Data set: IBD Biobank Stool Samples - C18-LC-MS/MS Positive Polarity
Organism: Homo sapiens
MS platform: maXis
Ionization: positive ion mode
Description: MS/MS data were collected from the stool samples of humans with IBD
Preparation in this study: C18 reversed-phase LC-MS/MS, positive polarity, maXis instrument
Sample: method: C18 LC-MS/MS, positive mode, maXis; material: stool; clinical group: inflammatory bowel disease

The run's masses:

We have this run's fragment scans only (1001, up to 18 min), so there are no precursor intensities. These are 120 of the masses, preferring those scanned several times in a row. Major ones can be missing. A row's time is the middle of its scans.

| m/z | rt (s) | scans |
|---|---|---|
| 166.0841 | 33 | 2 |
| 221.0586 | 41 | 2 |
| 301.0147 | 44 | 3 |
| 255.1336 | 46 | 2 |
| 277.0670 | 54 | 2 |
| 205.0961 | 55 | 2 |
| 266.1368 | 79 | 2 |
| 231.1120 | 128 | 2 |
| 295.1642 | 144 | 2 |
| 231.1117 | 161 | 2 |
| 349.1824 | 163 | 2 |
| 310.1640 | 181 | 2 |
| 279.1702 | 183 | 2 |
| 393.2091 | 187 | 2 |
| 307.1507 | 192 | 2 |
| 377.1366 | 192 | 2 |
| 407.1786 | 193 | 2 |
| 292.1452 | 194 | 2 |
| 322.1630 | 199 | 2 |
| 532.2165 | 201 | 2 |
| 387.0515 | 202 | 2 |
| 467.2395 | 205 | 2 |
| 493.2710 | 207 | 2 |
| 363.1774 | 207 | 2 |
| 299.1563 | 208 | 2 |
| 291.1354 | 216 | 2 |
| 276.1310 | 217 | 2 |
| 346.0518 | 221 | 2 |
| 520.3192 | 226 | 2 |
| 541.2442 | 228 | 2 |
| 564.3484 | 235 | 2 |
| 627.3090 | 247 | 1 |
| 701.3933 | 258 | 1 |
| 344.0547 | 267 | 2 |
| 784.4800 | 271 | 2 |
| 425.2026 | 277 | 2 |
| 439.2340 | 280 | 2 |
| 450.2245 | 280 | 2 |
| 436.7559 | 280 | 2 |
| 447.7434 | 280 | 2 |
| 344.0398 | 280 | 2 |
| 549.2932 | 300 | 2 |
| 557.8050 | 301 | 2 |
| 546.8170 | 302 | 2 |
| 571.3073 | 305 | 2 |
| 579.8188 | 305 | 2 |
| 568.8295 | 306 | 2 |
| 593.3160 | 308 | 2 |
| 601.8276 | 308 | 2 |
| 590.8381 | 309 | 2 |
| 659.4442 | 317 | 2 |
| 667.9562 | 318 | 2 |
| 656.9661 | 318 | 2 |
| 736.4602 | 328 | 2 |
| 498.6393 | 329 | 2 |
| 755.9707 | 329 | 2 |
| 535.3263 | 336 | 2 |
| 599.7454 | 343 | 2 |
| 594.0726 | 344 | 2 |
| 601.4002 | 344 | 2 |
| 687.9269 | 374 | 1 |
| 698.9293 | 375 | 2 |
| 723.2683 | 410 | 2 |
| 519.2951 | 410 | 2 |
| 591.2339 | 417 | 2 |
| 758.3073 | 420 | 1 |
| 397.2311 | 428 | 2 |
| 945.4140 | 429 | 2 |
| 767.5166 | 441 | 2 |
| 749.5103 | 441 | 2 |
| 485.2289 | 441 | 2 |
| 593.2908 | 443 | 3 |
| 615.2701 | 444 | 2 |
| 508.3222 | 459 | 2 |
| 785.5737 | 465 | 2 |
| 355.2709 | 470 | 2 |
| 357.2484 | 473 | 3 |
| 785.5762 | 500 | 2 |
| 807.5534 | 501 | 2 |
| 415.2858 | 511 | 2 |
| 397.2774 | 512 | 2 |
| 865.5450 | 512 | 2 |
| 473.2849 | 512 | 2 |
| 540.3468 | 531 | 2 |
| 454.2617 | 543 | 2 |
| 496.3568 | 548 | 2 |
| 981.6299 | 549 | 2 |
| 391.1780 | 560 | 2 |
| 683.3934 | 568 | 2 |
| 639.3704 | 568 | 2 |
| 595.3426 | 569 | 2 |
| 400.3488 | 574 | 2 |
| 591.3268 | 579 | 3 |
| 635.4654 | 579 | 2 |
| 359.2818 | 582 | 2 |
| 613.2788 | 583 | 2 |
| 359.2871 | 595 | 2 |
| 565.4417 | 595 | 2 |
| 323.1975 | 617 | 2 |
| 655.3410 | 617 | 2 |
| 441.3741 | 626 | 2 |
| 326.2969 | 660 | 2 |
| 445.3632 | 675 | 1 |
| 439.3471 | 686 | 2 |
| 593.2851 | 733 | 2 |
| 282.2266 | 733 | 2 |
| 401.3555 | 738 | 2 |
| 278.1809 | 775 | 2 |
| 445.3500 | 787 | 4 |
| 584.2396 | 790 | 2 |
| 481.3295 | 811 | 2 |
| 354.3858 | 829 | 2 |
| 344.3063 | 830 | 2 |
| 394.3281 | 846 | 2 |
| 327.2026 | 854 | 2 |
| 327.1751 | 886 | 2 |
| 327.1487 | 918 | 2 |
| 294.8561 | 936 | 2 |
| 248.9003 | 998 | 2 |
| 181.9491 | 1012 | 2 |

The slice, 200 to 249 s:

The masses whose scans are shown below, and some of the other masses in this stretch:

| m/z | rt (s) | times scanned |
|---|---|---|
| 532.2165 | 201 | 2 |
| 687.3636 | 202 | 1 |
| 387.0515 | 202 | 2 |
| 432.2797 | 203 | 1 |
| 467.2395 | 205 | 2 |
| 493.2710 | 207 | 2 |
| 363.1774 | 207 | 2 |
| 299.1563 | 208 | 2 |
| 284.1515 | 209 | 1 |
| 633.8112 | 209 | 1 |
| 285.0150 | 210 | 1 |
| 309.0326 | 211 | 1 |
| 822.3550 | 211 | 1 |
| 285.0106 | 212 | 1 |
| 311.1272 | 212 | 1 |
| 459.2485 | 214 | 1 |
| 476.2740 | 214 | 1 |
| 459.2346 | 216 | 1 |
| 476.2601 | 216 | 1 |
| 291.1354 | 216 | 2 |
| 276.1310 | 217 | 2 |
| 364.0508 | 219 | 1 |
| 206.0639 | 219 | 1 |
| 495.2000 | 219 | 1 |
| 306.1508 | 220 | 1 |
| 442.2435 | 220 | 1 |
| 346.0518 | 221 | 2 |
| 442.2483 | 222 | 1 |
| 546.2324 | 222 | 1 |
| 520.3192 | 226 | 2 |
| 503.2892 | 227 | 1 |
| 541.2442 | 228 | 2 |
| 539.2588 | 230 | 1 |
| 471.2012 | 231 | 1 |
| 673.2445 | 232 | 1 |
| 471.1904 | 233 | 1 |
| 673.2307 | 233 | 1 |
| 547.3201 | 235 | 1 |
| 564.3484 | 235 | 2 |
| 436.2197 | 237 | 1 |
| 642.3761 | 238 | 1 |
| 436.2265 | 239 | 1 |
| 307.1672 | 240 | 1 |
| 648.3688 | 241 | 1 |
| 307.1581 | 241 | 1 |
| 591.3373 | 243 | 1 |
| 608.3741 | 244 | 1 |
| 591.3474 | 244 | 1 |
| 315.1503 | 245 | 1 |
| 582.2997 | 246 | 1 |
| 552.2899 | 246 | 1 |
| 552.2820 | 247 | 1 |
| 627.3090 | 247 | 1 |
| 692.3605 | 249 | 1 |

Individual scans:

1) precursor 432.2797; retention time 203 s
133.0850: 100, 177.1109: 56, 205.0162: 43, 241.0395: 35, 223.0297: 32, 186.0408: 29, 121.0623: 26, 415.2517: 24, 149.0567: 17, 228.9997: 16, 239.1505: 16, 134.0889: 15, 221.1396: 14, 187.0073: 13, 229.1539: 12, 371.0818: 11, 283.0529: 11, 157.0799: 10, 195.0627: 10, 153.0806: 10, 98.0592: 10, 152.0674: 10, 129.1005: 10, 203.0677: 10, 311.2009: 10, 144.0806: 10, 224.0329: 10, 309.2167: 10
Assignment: Neutral losses: NH3 to 415.2517. Small ions: 144.0806 C10H10N+. Formula: undetermined. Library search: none.

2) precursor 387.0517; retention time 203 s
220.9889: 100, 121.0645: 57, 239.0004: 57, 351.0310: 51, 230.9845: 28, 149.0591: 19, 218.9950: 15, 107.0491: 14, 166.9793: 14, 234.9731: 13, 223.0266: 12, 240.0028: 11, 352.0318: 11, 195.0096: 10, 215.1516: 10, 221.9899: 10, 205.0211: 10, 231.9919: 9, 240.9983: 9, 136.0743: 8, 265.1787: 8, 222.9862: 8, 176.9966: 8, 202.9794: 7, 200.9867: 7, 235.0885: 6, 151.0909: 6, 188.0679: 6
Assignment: Neutral losses: 2 H2O to 351.0310. Tentative formulas, best first: C11H19N2O9S2+ 0.26. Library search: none.

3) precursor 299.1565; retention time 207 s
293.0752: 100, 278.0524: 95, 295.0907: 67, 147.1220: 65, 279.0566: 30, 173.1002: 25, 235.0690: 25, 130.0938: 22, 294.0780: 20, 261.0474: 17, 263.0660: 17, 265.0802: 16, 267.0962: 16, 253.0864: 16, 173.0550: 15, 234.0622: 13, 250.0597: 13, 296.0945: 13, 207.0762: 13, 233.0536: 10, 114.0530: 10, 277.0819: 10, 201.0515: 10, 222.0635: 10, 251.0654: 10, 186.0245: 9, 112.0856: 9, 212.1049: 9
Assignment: Formula: undetermined. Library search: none.

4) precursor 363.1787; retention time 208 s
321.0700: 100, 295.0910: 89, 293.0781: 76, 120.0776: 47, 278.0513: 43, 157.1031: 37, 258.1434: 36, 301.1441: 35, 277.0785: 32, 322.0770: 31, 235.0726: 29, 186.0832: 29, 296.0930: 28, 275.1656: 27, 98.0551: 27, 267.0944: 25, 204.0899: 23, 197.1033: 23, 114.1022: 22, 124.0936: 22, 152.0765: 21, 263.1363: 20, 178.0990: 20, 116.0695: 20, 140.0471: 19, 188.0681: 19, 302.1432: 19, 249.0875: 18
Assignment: Tentative composition C20H27O6+. Much of the strong signal is not assigned to this ion.

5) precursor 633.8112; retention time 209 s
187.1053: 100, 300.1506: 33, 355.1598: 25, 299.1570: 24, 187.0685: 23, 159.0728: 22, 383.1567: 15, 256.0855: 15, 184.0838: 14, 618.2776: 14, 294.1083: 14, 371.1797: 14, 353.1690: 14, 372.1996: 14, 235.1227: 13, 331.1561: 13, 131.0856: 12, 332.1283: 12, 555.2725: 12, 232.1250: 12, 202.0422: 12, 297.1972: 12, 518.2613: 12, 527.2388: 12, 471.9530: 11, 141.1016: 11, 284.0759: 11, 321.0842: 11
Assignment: Small ions: 131.0856 C10H11+. Formula: undetermined. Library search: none.

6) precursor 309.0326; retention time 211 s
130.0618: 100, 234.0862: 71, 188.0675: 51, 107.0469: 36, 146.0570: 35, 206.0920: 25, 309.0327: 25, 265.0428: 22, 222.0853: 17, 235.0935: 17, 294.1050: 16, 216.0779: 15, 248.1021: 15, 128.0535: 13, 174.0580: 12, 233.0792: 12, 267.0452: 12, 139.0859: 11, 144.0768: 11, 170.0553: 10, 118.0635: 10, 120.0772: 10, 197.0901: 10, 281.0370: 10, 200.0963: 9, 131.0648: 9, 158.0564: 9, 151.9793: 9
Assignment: Neutral losses: CO to 281.0370, CO2 to 265.0428. Formula: undetermined. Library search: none.

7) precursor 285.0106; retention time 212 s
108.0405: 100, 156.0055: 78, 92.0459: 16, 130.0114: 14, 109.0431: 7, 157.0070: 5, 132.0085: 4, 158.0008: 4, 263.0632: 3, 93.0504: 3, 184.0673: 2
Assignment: Tentative formulas, best first: C9H9N4O3S2+ 0.58. The first would be C9H8N4O3S2 as [M+H]+. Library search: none.

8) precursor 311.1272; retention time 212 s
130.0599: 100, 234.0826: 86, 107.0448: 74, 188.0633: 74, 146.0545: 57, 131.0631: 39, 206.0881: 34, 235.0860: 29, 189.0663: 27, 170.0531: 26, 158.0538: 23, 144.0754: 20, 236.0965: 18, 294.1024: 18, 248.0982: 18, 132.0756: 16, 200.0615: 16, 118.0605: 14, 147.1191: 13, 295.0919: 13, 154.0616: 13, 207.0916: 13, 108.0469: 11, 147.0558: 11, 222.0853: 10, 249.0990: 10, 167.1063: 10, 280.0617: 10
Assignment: Neutral losses: C2H5NO2 to 236.0965. Small ions: 144.0754 C5H10N3O2+. Formula: undetermined. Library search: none.

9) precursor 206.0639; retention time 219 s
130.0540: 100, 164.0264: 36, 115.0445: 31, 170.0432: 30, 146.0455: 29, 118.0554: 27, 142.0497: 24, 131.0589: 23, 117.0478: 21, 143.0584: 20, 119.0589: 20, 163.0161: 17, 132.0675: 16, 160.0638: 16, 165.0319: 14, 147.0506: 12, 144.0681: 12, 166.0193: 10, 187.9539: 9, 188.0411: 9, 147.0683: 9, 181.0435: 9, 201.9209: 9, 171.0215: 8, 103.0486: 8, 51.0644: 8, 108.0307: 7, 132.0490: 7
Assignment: Neutral losses: 2 H2O to 170.0432. Small ions: 142.0497 C6H8NO3+. Formula: undetermined. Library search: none.

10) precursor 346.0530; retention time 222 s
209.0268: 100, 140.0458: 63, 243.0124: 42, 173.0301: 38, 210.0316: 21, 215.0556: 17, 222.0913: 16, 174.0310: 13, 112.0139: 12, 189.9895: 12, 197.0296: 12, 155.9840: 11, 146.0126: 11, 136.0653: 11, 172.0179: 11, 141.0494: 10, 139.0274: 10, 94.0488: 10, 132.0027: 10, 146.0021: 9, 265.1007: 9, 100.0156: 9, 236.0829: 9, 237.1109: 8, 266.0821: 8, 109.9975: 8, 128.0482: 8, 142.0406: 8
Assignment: Formula: undetermined. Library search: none.

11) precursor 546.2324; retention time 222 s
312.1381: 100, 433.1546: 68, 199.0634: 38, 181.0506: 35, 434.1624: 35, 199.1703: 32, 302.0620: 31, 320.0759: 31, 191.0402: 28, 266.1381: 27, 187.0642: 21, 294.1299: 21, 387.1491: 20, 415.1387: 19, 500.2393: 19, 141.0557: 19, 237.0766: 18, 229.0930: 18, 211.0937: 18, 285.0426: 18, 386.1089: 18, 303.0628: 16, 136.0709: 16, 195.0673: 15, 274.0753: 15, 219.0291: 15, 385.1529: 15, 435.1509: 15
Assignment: Tentative composition C28H36NO10+. Confidence 0.54.
Peak formulas, by exact mass: 141.0557 C10H7N+•; 181.0506 C12H7NO+•; 195.0673 C13H9NO+•; 199.0634 C12H9NO2+•; 219.0291 C11H7O5+; 229.0930 C10H15NO5+•; 237.0766 C12H13O5+; 266.1381 C14H20NO4+; 274.0753 C7H16NO10+; 302.0620 C12H14O9+•; 320.0759 C15H14NO7+; 385.1529 C21H23NO6+•; 386.1089 C16H20NO10+; 387.1491 C17H25NO9+•; 415.1387 C22H23O8+; 435.1509 C21H25NO9+•

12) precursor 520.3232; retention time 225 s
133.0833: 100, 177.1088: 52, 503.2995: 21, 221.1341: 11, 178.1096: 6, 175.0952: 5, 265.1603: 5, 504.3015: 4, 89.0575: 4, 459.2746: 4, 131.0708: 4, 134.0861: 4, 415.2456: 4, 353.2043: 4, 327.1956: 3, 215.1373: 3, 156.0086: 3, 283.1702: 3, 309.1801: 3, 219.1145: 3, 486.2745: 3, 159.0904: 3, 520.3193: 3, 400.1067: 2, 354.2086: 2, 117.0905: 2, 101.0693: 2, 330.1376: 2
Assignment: Formula: undetermined. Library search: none.

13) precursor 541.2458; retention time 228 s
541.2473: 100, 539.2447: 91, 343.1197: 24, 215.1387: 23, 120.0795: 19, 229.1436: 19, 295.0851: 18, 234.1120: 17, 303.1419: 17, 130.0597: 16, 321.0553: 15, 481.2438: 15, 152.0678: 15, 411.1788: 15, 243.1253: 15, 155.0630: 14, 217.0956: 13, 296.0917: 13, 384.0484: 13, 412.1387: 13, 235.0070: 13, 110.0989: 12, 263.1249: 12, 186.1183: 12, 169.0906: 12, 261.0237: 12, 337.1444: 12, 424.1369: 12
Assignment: Formula: undetermined. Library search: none.

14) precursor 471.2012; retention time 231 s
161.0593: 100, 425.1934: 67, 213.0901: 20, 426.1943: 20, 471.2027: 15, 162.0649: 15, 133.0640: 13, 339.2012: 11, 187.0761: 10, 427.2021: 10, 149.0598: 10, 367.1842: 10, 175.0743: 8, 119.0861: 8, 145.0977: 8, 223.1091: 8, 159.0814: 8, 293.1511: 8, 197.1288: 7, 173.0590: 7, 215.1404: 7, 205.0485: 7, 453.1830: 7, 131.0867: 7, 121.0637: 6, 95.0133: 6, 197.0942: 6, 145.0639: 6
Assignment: Likely Limonin, CC1(C)OC2CC(=O)OCC23C1CC(=O)C1(C)C3CCC2(C)C(c3ccoc3)OC(=O)C3OC321 (C26H30O8, [M+H]+). Confidence 0.82.
Peak formulas, by exact mass: 95.0133 C5H3O2+; 119.0861 C9H11+; 121.0637 C8H9O+; 133.0640 C9H9O+; 145.0639 C10H9O+; 149.0598 C9H9O2+; 161.0593 C10H9O2+; 173.0590 C11H9O2+; 175.0743 C11H11O2+; 187.0761 C12H11O2+; 197.0942 C14H13O+; 205.0485 C11H9O4+; 213.0901 C14H13O2+; 293.1511 C20H21O2+; 425.1934 C25H29O6+ (loss of CH2O2); 471.2027 C26H31O8+ precursor
Ranked candidates for C26H30O8 [M+H]+: Limonin, CC1(C)OC2CC(=O)OCC23C1CC(=O)C1(C)C3CCC2(C)C(c3ccoc3)OC(=O)C3OC321, p=82%; other, p=18%

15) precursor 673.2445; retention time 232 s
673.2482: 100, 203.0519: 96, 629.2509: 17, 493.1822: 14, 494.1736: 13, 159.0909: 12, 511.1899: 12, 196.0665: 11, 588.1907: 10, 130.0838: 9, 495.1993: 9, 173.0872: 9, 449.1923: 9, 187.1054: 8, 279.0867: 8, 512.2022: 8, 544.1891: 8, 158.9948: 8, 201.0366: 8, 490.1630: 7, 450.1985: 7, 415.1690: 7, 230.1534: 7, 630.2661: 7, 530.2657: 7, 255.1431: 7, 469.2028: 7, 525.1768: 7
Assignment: Tentative composition C32H42NaO14+. Confidence 0.76.
Peak formulas, by exact mass: 201.0366 C6H10NaO6+; 203.0519 C6H12NaO6+; 255.1431 C10H23O7+; 279.0867 C14H15O6+; 415.1690 C21H28NaO7+; 493.1822 C26H30NaO8+; 511.1899 C26H32NaO9+; 629.2509 C31H42NaO12+ (loss of CO2); 673.2482 C32H42NaO14+ precursor
Ranked candidates for C32H42O14 [M+Na]+: CC1(C)OC2CC(=O)OCC23C1CC(=O)C1(C)C3CCC(C)(C(OC2OC(CO)C(O)C(O)C2O)c2ccoc2)C12OC2C(=O)O, p=44%; Ichangin 4-glucoside, CC(C)(O)C1CC(=O)C2(C)C(CCC3(C)C(c4ccoc4)OC(=O)C4OC432)C12COC(=O)CC2OC1OC(CO)C(O)C(O)C1O, p=4%; other, p=52%

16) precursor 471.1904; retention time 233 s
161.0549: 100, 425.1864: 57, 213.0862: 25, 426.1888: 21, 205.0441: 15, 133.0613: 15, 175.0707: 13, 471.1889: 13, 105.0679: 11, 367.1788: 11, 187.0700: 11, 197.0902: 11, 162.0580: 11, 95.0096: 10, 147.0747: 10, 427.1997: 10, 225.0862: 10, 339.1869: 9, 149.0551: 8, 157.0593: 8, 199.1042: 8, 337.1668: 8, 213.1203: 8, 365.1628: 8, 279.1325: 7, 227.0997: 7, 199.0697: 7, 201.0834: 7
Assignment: Neutral losses: CO2 to 427.1997, CH2O2 to 425.1864. Small ions: 147.0747 C5H11N2O3+. Tentative formulas, best first: C20H31N4O7S+ 0.09. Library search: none.

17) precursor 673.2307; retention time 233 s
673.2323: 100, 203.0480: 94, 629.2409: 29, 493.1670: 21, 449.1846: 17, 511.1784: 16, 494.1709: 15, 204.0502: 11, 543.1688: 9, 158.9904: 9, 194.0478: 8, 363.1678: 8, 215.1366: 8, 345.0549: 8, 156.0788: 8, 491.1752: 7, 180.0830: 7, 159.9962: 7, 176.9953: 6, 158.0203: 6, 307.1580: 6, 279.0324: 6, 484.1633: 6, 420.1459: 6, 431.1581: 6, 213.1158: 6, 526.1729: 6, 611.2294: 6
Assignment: Tentative composition C29H38N4NaO13+. Confidence 0.78. Likely class: Carboxylic acids and derivatives.
Peak formulas, by exact mass: 156.0788 C9H11NNa+; 215.1366 C8H20N2NaO3+; 494.1709 C20H29N3NaO10+; 511.1784 C23H28N4NaO8+; 526.1729 C27H28NO10+; 611.2294 C28H36N4NaO10+ (loss of CH2O3); 629.2409 C28H38N4NaO11+ (loss of CO2); 673.2323 C29H38N4NaO13+ precursor

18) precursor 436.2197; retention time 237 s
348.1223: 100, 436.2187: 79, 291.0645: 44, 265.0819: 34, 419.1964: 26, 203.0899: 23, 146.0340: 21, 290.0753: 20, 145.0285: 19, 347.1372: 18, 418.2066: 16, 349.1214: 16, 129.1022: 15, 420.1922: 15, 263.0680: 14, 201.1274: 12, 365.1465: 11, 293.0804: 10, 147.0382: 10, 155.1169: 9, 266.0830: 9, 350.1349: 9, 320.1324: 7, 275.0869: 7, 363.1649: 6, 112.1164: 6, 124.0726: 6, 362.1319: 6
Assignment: Ion C25H30N3O4+, likely [M+H]+ of C25H29N3O4; structure open. Confidence 0.95.
Peak formulas, by exact mass: 129.1022 C6H13N2O+; 145.0285 C9H5O2+; 146.0340 C7H4N3O+; 155.1169 C8H15N2O+; 201.1274 C14H17O+; 265.0819 C15H11N3O2+•; 291.0645 C18H11O4+; 293.0804 C18H13O4+; 347.1372 C21H19N2O3+ (loss of C4H11NO); 348.1223 C21H18NO4+ (loss of C4H12N2); 350.1349 C21H20NO4+ (loss of C4H10N2); 365.1465 C21H21N2O4+ (loss of C4H9N); 419.1964 C25H27N2O4+ (loss of NH3); 420.1922 C24H26N3O4+ (loss of CH4); 436.2187 C25H30N3O4+ precursor
Ranked candidates for C25H29N3O4 [M+H]+: Cadabicine, O=C1C=Cc2ccc(O)c(c2)Oc2ccc(cc2)C=CC(=O)NCCCNCCCCN1, p=28%; O=C1C=Cc2ccc(cc2)Oc2cc(ccc2O)C=CC(=O)NCCCNCCCCN1 (in silico), p=8%; other, p=64%

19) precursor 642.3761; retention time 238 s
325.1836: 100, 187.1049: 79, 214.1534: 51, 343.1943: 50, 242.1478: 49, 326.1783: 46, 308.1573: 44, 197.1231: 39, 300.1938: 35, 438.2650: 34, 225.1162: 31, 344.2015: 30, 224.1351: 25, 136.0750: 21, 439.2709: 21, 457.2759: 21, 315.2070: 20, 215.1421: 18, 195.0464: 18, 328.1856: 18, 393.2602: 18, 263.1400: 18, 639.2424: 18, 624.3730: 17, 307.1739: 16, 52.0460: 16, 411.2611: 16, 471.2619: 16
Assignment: Ion C29H52N7O9+, likely [M+H]+ of C29H51N7O9; structure open. Confidence 0.88.
Peak formulas, by exact mass: 136.0750 C8H10NO+; 197.1231 C5H17N4O4+; 214.1534 C10H20N3O2+; 215.1421 C15H19O+; 224.1351 C6H18N5O4+; 263.1400 C14H19N2O3+; 315.2070 C19H27N2O2+; 411.2611 C20H35N4O5+; 624.3730 C29H50N7O8+ (loss of H2O)

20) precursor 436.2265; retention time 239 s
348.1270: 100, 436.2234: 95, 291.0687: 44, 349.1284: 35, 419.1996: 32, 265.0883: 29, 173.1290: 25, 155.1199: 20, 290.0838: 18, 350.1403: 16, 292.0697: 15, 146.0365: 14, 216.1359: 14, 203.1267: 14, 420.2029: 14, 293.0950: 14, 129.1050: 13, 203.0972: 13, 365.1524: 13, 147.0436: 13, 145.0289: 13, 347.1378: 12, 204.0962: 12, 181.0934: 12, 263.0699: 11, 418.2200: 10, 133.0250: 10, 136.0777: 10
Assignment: Neutral losses: NH3 to 419.1996. Formula: undetermined. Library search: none.

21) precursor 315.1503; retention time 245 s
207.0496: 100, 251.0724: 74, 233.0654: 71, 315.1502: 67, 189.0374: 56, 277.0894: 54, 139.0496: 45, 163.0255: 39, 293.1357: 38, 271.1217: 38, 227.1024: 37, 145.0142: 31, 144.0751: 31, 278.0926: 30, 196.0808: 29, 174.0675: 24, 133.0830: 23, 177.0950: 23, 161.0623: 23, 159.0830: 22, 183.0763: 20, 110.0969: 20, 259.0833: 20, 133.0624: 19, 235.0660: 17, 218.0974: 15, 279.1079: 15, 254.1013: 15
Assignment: Small ions: 144.0751 C5H10N3O2+, 110.0969 C7H12N+. Formula: undetermined. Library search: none.

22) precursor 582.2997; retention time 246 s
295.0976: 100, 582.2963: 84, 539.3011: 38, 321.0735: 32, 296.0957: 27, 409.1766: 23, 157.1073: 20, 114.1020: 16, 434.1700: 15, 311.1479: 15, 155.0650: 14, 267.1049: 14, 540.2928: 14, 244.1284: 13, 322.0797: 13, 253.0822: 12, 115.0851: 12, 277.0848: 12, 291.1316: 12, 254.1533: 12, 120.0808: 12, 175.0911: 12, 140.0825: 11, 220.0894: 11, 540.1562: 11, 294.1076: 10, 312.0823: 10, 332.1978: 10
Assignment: Small ions: 120.0808 C8H10N+, 115.0851 C5H11N2O+. Formula: undetermined. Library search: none.

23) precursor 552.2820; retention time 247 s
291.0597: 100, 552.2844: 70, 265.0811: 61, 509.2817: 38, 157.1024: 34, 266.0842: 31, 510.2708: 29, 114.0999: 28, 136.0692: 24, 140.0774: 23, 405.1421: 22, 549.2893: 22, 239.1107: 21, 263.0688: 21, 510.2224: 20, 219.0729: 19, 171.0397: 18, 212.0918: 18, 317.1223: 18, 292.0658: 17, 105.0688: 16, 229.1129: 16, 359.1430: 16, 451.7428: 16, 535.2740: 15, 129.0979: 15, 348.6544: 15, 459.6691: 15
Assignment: Neutral losses: C2H2O to 510.2708. Formula: undetermined. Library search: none.

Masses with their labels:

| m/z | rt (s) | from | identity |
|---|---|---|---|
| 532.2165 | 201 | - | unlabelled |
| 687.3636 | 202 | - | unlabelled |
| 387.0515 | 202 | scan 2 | unlabelled |
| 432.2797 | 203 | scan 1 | unlabelled |
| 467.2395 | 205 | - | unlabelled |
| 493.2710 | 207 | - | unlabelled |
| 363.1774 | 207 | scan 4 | tentatively C20H27O6+ (the spectrum may be mixed) |
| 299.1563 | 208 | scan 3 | unlabelled |
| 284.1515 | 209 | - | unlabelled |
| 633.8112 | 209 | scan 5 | unlabelled |
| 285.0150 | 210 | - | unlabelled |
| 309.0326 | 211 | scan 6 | unlabelled |
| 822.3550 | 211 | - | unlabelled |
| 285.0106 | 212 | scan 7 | unlabelled |
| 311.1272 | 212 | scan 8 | unlabelled |
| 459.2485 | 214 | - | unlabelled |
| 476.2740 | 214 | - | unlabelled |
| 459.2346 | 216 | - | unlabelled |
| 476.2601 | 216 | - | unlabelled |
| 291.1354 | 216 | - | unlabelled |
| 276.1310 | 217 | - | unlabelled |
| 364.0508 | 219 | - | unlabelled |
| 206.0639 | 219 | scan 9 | unlabelled |
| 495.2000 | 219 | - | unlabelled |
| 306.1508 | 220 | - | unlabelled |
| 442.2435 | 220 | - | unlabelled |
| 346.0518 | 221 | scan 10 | unlabelled |
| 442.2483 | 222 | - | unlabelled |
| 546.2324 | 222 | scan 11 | tentatively C28H36NO10+ |
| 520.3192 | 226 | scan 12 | unlabelled |
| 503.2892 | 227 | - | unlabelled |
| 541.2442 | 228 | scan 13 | unlabelled |
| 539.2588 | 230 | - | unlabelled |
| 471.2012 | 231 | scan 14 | likely Limonin, C26H30O8 [M+H]+ |
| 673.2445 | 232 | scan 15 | tentatively C32H42NaO14+ |
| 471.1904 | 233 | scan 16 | unlabelled |
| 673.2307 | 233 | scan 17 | tentatively C29H38N4NaO13+ |
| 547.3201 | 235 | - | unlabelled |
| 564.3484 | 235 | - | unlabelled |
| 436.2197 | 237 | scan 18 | probably C25H29N3O4 [M+H]+ |
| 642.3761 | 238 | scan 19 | probably C29H51N7O9 [M+H]+ |
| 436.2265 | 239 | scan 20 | unlabelled |
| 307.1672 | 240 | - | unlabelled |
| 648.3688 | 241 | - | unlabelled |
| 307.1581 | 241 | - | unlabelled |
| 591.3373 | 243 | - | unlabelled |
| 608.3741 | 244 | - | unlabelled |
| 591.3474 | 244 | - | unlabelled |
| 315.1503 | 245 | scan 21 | unlabelled |
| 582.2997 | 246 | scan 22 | unlabelled |
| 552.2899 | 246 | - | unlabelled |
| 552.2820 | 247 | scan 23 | unlabelled |
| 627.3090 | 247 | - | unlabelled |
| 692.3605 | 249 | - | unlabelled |